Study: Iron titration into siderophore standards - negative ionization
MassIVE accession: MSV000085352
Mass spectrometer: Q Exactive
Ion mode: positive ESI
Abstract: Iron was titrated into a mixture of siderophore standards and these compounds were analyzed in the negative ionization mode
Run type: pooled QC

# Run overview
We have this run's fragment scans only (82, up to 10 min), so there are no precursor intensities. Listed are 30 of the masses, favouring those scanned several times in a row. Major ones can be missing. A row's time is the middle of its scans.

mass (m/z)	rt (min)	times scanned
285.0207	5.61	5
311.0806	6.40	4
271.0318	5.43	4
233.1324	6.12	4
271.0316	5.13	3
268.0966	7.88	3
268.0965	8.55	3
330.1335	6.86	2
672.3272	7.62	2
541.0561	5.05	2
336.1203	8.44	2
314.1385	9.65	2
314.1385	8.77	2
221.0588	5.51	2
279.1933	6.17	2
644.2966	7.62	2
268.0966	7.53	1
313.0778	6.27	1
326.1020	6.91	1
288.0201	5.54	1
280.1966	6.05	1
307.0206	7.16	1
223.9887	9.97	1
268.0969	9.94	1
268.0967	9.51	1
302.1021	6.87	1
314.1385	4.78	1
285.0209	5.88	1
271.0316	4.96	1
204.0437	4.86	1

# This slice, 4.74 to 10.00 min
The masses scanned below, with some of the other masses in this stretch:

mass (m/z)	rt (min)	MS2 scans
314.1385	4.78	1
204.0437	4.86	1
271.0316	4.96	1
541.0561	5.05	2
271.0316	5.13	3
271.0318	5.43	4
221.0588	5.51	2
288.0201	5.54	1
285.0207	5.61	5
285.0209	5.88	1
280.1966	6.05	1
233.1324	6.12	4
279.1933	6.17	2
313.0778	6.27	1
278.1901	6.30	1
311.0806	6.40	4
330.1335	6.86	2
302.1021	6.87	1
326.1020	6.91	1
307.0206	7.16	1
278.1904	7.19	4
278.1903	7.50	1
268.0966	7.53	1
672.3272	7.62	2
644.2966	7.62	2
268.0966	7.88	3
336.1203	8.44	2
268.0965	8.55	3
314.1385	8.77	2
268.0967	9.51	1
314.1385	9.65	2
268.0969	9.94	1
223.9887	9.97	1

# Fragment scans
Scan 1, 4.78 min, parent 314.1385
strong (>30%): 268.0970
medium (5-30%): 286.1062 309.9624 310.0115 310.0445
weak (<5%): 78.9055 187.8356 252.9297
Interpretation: [M+H]+ of C18H19NO4; best candidate, uncertain: Coumarin 314, CCOC(=O)c1cc2cc3c4c(c2oc1=O)CCCN4CCC3. Estimated probability 0.62.
Peak assignments: 268.0970 C16H14NO3+ (C2H6O lost)
Chance of each structure for C18H19NO4 [M+H]+: 0.62 Coumarin 314, CCOC(=O)c1cc2cc3c4c(c2oc1=O)CCCN4CCC3 | 0.38 other

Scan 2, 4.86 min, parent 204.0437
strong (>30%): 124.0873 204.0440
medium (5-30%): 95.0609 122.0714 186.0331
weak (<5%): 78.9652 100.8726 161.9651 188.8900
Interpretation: The ion is C6H10N3O3S+. Estimated probability 0.99.
Peak assignments: 204.0440 precursor | 186.0331 C6H8N3O2S+ (H2O lost) | 124.0873 C6H10N3+ (SO3 lost) | 122.0714 C6H8N3+ (H2O3S lost) | 95.0609 C5H7N2+ (CH3NO3S lost)

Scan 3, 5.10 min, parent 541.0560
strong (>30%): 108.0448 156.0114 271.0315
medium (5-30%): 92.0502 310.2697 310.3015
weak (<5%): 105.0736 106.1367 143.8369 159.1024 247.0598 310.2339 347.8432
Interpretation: The ion at 271.0315 would be the monomer if this is a proton-bound dimer. Low-mass fragments fit 108.0448 C6H6NO+, 92.0502 C6H6N+. Formula: undetermined. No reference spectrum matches.

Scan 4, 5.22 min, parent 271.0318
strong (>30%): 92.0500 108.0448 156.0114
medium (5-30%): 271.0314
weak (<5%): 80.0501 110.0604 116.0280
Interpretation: Putatively sulfamethizole (C9H10N4O2S2, [M+H]+): Cc1nnc(NS(=O)(=O)c2ccc(N)cc2)s1. (Benzene and substituted derivatives).
Peak assignments: 271.0314 precursor | 156.0114 C6H6NO2S+ (*S(=O)(=O)c1ccc(N)cc1) | 116.0280 C3H6N3S+ (C6H5NO2S lost) | 110.0604 C6H8NO+ (C3H3N3OS2 lost) | 108.0448 C6H6NO+ (C3H5N3OS2 lost) | 92.0500 C6H6N+ (*c1ccc(N)cc1)

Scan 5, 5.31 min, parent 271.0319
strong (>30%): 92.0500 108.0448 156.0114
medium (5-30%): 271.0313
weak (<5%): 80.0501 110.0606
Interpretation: Neutral formula C9H10N4O2S2 ([M+H]+); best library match sulfamethizole, SMILES Cc1nnc(NS(=O)(=O)c2ccc(N)cc2)s1. (Benzenoids / Benzene and substituted derivatives).
Peak assignments: 271.0313 precursor | 156.0114 C6H6NO2S+ (*S(=O)(=O)c1ccc(N)cc1) | 110.0606 C6H8NO+ (C3H3N3OS2 lost) | 108.0448 C6H6NO+ (C3H5N3OS2 lost) | 92.0500 C6H6N+ (*c1ccc(N)cc1)

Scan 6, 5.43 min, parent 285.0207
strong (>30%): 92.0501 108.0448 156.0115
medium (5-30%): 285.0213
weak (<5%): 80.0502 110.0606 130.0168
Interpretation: [M+H]+, C10H9ClN4O2S, Nc1ccc(S(=O)(=O)Nc2ccc(Cl)nn2)cc1, Sulfachloropyridazine [level 2]. (Benzenoids / Benzene and substituted derivatives).
Peak assignments: 285.0213 precursor | 156.0115 C6H6NO2S+ (*S(=O)(=O)c1ccc(N)cc1) | 130.0168 C4H5ClN3+ (*Nc1ccc(Cl)nn1) | 110.0606 C6H8NO+ (C4H2ClN3OS lost) | 108.0448 C6H6NO+ (C4H4ClN3OS lost) | 92.0501 C6H6N+ (*c1ccc(N)cc1)

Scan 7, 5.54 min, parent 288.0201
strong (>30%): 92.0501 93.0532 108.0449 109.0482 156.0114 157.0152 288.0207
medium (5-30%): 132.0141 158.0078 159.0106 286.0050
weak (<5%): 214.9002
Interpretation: [M+H]+ of C10H10ClN3O3S, probably Cc1onc(NS(=O)(=O)c2ccc(N)cc2)c1Cl. Estimated probability 0.72.
Peak assignments: 288.0207 precursor | 159.0106 C6H7O3S+ (C4H4ClN3 lost) | 156.0114 C6H6NO2S+ (*S(=O)(=O)c1ccc(N)cc1) | 108.0449 C6H6NO+ (C4H5ClN2O2S lost) | 92.0501 C6H6N+ (*c1ccc(N)cc1)
Chance of each structure for C10H10ClN3O3S [M+H]+: 0.72 Cc1onc(NS(=O)(=O)c2ccc(N)cc2)c1Cl | 0.28 other

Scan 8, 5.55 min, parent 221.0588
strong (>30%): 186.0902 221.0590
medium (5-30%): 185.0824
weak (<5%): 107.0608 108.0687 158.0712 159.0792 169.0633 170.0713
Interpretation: C10H10ClN4+; most likely C10H9ClN4 as [M+H]+. No structure assigned. Estimated probability 0.98.
Peak assignments: 221.0590 precursor | 186.0902 C10H10N4+• | 185.0824 C10H9N4+ (HCl lost) | 170.0713 C10H8N3+ (H2ClN lost)
Chance of each structure for C10H9ClN4 [M+H]+: 0.29 4-N-(6-chloropyridazin-3-yl)benzene-1,4-diamine, Nc1ccc(Nc2ccc(Cl)nn2)cc1 | 0.04 4-N-(5-chloropyrimidin-2-yl)benzene-1,4-diamine, Nc1ccc(Nc2ncc(Cl)cn2)cc1 | 0.03 Nc1ccc(Nc2nccc(Cl)n2)cc1 (in silico) | 0.64 other

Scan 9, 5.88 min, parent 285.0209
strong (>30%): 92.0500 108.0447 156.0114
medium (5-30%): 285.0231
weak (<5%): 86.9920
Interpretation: Best structure, with high confidence: Sulfachloropyridazine, Nc1ccc(S(=O)(=O)Nc2ccc(Cl)nn2)cc1 (C10H9ClN4O2S, [M+H]+). Estimated probability 0.90. Likely class: Benzene and substituted derivatives.
Peak assignments: 285.0231 precursor | 156.0114 C6H6NO2S+ (*S(=O)(=O)c1ccc(N)cc1) | 108.0447 C6H6NO+ (C4H4ClN3OS lost) | 92.0500 C6H6N+ (*c1ccc(N)cc1)
Chance of each structure for C10H9ClN4O2S [M+H]+: 0.90 Sulfachloropyridazine, Nc1ccc(S(=O)(=O)Nc2ccc(Cl)nn2)cc1 | 0.04 Sulfaclozine, Nc1ccc(S(=O)(=O)Nc2cncc(Cl)n2)cc1 | 0.06 other

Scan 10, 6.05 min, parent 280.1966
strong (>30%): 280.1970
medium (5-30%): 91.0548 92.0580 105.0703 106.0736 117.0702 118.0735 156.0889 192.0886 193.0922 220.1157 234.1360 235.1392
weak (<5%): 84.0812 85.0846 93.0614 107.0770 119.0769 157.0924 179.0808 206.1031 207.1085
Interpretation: Precursor loses C2H7N to 235.1392. Formula: undetermined. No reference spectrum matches.

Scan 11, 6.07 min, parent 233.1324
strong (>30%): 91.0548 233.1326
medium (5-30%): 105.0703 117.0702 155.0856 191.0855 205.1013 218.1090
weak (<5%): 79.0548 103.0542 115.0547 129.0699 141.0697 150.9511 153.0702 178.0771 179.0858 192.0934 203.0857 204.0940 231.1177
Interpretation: The ion is C18H17+. Estimated probability 1.00.
Peak assignments: 233.1326 precursor | 218.1090 C17H14+• | 205.1013 C16H13+ (C2H4 lost) | 203.0857 C16H11+ (C2H6 lost) | 191.0855 C15H11+ (C3H6 lost) | 155.0856 C12H11+ (C6H6 lost) | 141.0697 C11H9+ (C7H8 lost) | 129.0699 C10H9+ (C8H8 lost) | 117.0702 C9H9+ (C9H8 lost) | 115.0547 C9H7+ (C9H10 lost) | 105.0703 C8H9+ (C10H8 lost) | 91.0548 C7H7+ (C11H10 lost)

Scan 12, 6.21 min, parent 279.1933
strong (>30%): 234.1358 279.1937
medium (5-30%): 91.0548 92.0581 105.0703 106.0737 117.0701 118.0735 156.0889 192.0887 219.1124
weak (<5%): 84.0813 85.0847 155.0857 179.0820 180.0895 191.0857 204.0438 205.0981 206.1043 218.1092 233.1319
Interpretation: Precursor loses C2H7N to 234.1358. Low-mass fragments fit 84.0813 C5H10N+. Formula: undetermined. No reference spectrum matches.

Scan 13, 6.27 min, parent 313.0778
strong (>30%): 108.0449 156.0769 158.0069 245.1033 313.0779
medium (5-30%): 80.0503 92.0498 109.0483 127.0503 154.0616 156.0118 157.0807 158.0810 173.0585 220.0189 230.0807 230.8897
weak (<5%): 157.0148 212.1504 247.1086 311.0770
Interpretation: Tentatively Sulfadimethoxine, COc1cc(NS(=O)(=O)c2ccc(N)cc2)nc(OC)n1 or a related isomer (C12H14N4O4S, [M+H]+). The selected precursor is its M+2 isotope peak. Estimated probability 0.61.

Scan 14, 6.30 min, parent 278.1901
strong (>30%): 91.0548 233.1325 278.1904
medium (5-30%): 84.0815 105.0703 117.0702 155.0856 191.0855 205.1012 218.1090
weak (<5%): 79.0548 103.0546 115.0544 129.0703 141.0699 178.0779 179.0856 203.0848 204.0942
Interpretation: [M+H]+, C20H23N, CN(C)CCC=C1c2ccccc2CCc2ccccc21, Amitriptyline [level 2]. Class: Benzenoids > Dibenzocycloheptenes.
Peak assignments: 278.1904 precursor | 233.1325 C18H17+ (C2H7N lost) | 218.1090 C17H14+• | 205.1012 C16H13+ (*C=C1c2ccccc2CCc2ccccc21) | 191.0855 C15H11+ (C5H13N lost) | 179.0856 C14H11+ (C6H13N lost) | 155.0856 C12H11+ (C8H13N lost) | 141.0699 C11H9+ (C9H15N lost) | 129.0703 C10H9+ (C10H15N lost) | 117.0702 C9H9+ (C11H15N lost) | 115.0544 C9H7+ (C11H17N lost) | 105.0703 C8H9+ (C12H15N lost) | 103.0546 C8H7+ (C12H17N lost) | 91.0548 C7H7+ benzyl/tropylium | 84.0815 C5H10N+ (C15H14 lost)

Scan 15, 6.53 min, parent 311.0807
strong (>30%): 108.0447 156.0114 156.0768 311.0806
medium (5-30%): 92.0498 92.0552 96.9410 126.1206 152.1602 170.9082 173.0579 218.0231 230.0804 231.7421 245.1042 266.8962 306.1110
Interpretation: Neutral formula C12H14N4O4S ([M+H]+); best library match Sulfadimethoxine, SMILES COc1cc(NS(=O)(=O)c2ccc(N)cc2)nc(OC)n1. Ambiguous: Sulfadoxine (COc1ncnc(NS(=O)(=O)c2ccc(N)cc2)c1OC) fits too. Class: Benzenoids > Benzene and substituted derivatives.
Peak assignments: 311.0806 precursor | 245.1042 C12H13N4O2+ (H2O2S lost) | 218.0231 C6H8N3O4S+ (C6H7N lost) | 156.0768 C6H10N3O2+ (C6H5NO2S lost) | 156.0114 C6H6NO2S+ (C6H9N3O2 lost) | 108.0447 C6H6NO+ | 92.0498 C6H6N+

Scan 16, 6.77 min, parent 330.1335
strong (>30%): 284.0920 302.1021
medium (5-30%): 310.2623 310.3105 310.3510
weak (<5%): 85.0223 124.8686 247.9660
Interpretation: The ion is C18H20NO5+. Estimated probability 0.92.
Peak assignments: 302.1021 C16H16NO5+ (C2H4 lost) | 284.0920 C16H14NO4+ (C2H6O lost)

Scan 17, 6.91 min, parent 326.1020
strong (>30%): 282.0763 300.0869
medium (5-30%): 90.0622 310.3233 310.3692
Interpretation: Candidate ion formulas, none certain: C18H16NO5+ 0.52. The first would be C18H15NO5 as [M+H]+. Assuming C18H16NO5+: fragment formulas: 300.0869 C16H14NO5+, 282.0763 C16H12NO4+. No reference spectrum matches.

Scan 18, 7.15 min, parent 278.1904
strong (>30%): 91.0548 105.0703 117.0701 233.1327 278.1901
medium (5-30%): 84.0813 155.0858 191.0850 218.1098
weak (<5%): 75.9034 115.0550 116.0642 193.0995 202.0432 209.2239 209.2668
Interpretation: The ion is C20H24N+. Estimated probability 1.00. Likely class: Dibenzocycloheptenes.
Peak assignments: 278.1901 precursor | 233.1327 C18H17+ (C2H7N lost) | 218.1098 C17H14+• | 191.0850 C15H11+ (C5H13N lost) | 155.0858 C12H11+ (C8H13N lost) | 117.0701 C9H9+ (C11H15N lost) | 115.0550 C9H7+ (C11H17N lost) | 105.0703 C8H9+ (C12H15N lost) | 91.0548 C7H7+ (C13H17N lost) | 84.0813 C5H10N+ (C15H14 lost)

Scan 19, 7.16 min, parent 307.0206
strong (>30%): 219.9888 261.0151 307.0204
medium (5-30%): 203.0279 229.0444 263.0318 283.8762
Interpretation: [M+H]+ of C13H10N2O3S2; best candidate, uncertain: O=C(O)C1CSC(c2csc(-c3ccccc3O)n2)=N1. Estimated probability 0.54. Likely class: Carboxylic acids and derivatives.
Peak assignments: 307.0204 precursor | 263.0318 C12H11N2OS2+ (CO2 lost) | 261.0151 C12H9N2OS2+ (CH2O2 lost) | 229.0444 C12H9N2OS+ (CH2O2S lost) | 219.9888 C10H6NOS2+ (C3H5NO2 lost) | 203.0279 C10H7N2OS+ (C3H4O2S lost)
Chance of each structure for C13H10N2O3S2 [M+H]+: 0.54 O=C(O)C1CSC(c2csc(-c3ccccc3O)n2)=N1 | 0.06 C=COc1ccc2nc(C3=NC(C(=O)O)CS3)sc2c1 | 0.03 O=C(O)C1CSC(C=Cc2nc3ccc(O)cc3s2)=N1 | 0.37 other

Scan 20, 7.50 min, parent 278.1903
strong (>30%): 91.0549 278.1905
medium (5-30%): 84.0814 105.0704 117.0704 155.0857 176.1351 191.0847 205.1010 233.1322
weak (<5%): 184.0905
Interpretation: C20H23N, seen as [M+H]+. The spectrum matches Amitriptyline, CN(C)CCC=C1c2ccccc2CCc2ccccc21 (MSI level 2). (Benzenoids / Dibenzocycloheptenes).
Peak assignments: 278.1905 precursor | 233.1322 C18H17+ (C2H7N lost) | 205.1010 C16H13+ (*C=C1c2ccccc2CCc2ccccc21) | 155.0857 C12H11+ (C8H13N lost) | 117.0704 C9H9+ (C11H15N lost) | 105.0704 C8H9+ (C12H15N lost) | 91.0549 C7H7+ benzyl/tropylium | 84.0814 C5H10N+ (C15H14 lost)

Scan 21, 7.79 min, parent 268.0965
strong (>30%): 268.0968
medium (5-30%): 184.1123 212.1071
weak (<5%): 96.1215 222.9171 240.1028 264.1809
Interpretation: The ion is C16H14NO3+. Estimated probability 1.00. Likely class: Coumarins and derivatives.
Peak assignments: 268.0968 precursor | 240.1028 C15H14NO2+ (CO lost) | 212.1071 C14H14NO+ (C2O2 lost) | 184.1123 C13H14N+ (C3O3 lost)

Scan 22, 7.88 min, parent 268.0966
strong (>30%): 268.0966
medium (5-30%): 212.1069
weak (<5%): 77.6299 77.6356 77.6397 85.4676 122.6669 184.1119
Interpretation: The ion is C16H14NO3+.

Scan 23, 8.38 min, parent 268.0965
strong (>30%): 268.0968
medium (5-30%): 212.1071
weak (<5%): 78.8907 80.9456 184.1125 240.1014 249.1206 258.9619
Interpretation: The ion is C16H14NO3+. Estimated probability 0.99. Likely class: Coumarins and derivatives.
Peak assignments: 268.0968 precursor | 240.1014 C15H14NO2+ (CO lost) | 212.1071 C14H14NO+ (C2O2 lost) | 184.1125 C13H14N+ (C3O3 lost)

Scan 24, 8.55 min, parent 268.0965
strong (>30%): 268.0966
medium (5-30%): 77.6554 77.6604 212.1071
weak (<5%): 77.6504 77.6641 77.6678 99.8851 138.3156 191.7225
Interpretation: The ion is C16H14NO3+. A better scan would help confirm this.

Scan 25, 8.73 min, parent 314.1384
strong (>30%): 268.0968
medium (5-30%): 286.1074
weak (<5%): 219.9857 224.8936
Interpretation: Best structure, with high confidence: Coumarin 314, CCOC(=O)c1cc2cc3c4c(c2oc1=O)CCCN4CCC3 (C18H19NO4, [M+H]+). Estimated probability 0.97.
Peak assignments: 286.1074 C16H16NO4+ (C2H4 lost) | 268.0968 C16H14NO3+ (C2H6O lost)
Chance of each structure for C18H19NO4 [M+H]+: 0.97 Coumarin 314, CCOC(=O)c1cc2cc3c4c(c2oc1=O)CCCN4CCC3 | 0.03 other

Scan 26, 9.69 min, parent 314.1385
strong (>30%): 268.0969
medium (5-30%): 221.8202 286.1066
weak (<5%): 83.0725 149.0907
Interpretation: The ion is C18H20NO4+. Estimated probability 1.00.
Peak assignments: 286.1066 C16H16NO4+ (C2H4 lost) | 268.0969 C16H14NO3+ (C2H6O lost)

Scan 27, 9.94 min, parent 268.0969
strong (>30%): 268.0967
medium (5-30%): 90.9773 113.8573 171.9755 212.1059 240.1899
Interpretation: Best ion formula, uncertain: C16H14NO3+.

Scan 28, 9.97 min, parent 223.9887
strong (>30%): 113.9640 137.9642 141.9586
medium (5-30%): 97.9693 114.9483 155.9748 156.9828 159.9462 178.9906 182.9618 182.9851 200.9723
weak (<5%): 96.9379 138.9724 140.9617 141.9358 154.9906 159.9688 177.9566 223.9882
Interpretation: Likely inorganic or metal-containing ion. Estimated probability 0.80.

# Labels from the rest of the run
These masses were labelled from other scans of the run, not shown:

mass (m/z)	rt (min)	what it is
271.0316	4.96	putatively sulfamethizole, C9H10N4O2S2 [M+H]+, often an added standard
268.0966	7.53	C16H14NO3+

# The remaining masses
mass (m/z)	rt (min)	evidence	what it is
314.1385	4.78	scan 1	tentatively Coumarin 314, C18H19NO4 [M+H]+, usually a lab contaminant
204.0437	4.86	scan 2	C6H10N3O3S+
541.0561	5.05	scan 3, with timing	probably [2M+H]+ of the molecule that gives 271.0316 (putatively sulfamethizole), often an added standard
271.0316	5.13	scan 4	putatively sulfamethizole, C9H10N4O2S2 [M+H]+, often an added standard
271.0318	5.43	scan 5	putatively sulfamethizole, C9H10N4O2S2 [M+H]+, often an added standard
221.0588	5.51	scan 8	probably C10H9ClN4 [M+H]+
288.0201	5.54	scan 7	likely Cc1onc(NS(=O)(=O)c2ccc(N)cc2)c1Cl, C10H10ClN3O3S [M+H]+, often an added standard
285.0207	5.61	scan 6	putatively Sulfachloropyridazine, C10H9ClN4O2S [M+H]+, often an added standard
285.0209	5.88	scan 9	Sulfachloropyridazine, C10H9ClN4O2S [M+H]+, often an added standard
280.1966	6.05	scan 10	unlabelled
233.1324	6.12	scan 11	C18H17+
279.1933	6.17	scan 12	unlabelled
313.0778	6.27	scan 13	perhaps an isotope peak of C12H15N4O4S+
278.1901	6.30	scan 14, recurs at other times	putatively Amitriptyline, C20H23N [M+H]+ (perhaps background, or a peak's tail)
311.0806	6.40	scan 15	putatively Sulfadimethoxine or an isomer, C12H14N4O4S [M+H]+, often an added standard
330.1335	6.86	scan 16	C18H20NO5+
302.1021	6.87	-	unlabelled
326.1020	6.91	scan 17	unlabelled
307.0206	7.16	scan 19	tentatively O=C(O)C1CSC(c2csc(-c3ccccc3O)n2)=N1, C13H10N2O3S2 [M+H]+
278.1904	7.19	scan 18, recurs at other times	C20H24N+ (perhaps background, or a peak's tail)
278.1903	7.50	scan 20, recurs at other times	putatively Amitriptyline, C20H23N [M+H]+ (perhaps background, or a peak's tail)
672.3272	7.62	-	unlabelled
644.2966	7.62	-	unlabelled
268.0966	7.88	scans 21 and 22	C16H14NO3+
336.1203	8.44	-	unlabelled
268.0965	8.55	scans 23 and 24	C16H14NO3+
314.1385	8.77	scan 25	Coumarin 314, C18H19NO4 [M+H]+, usually a lab contaminant
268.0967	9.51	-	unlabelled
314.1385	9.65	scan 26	C18H20NO4+
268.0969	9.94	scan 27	tentatively C16H14NO3+
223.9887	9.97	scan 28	probably an inorganic or metal-containing ion

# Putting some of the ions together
- At 5.13 min, 2 masses probably come from one molecule, putatively sulfamethizole (C9H10N4O2S2), often an added standard: 271.0316 [M+H]+ and 541.0561 [2M+H]+.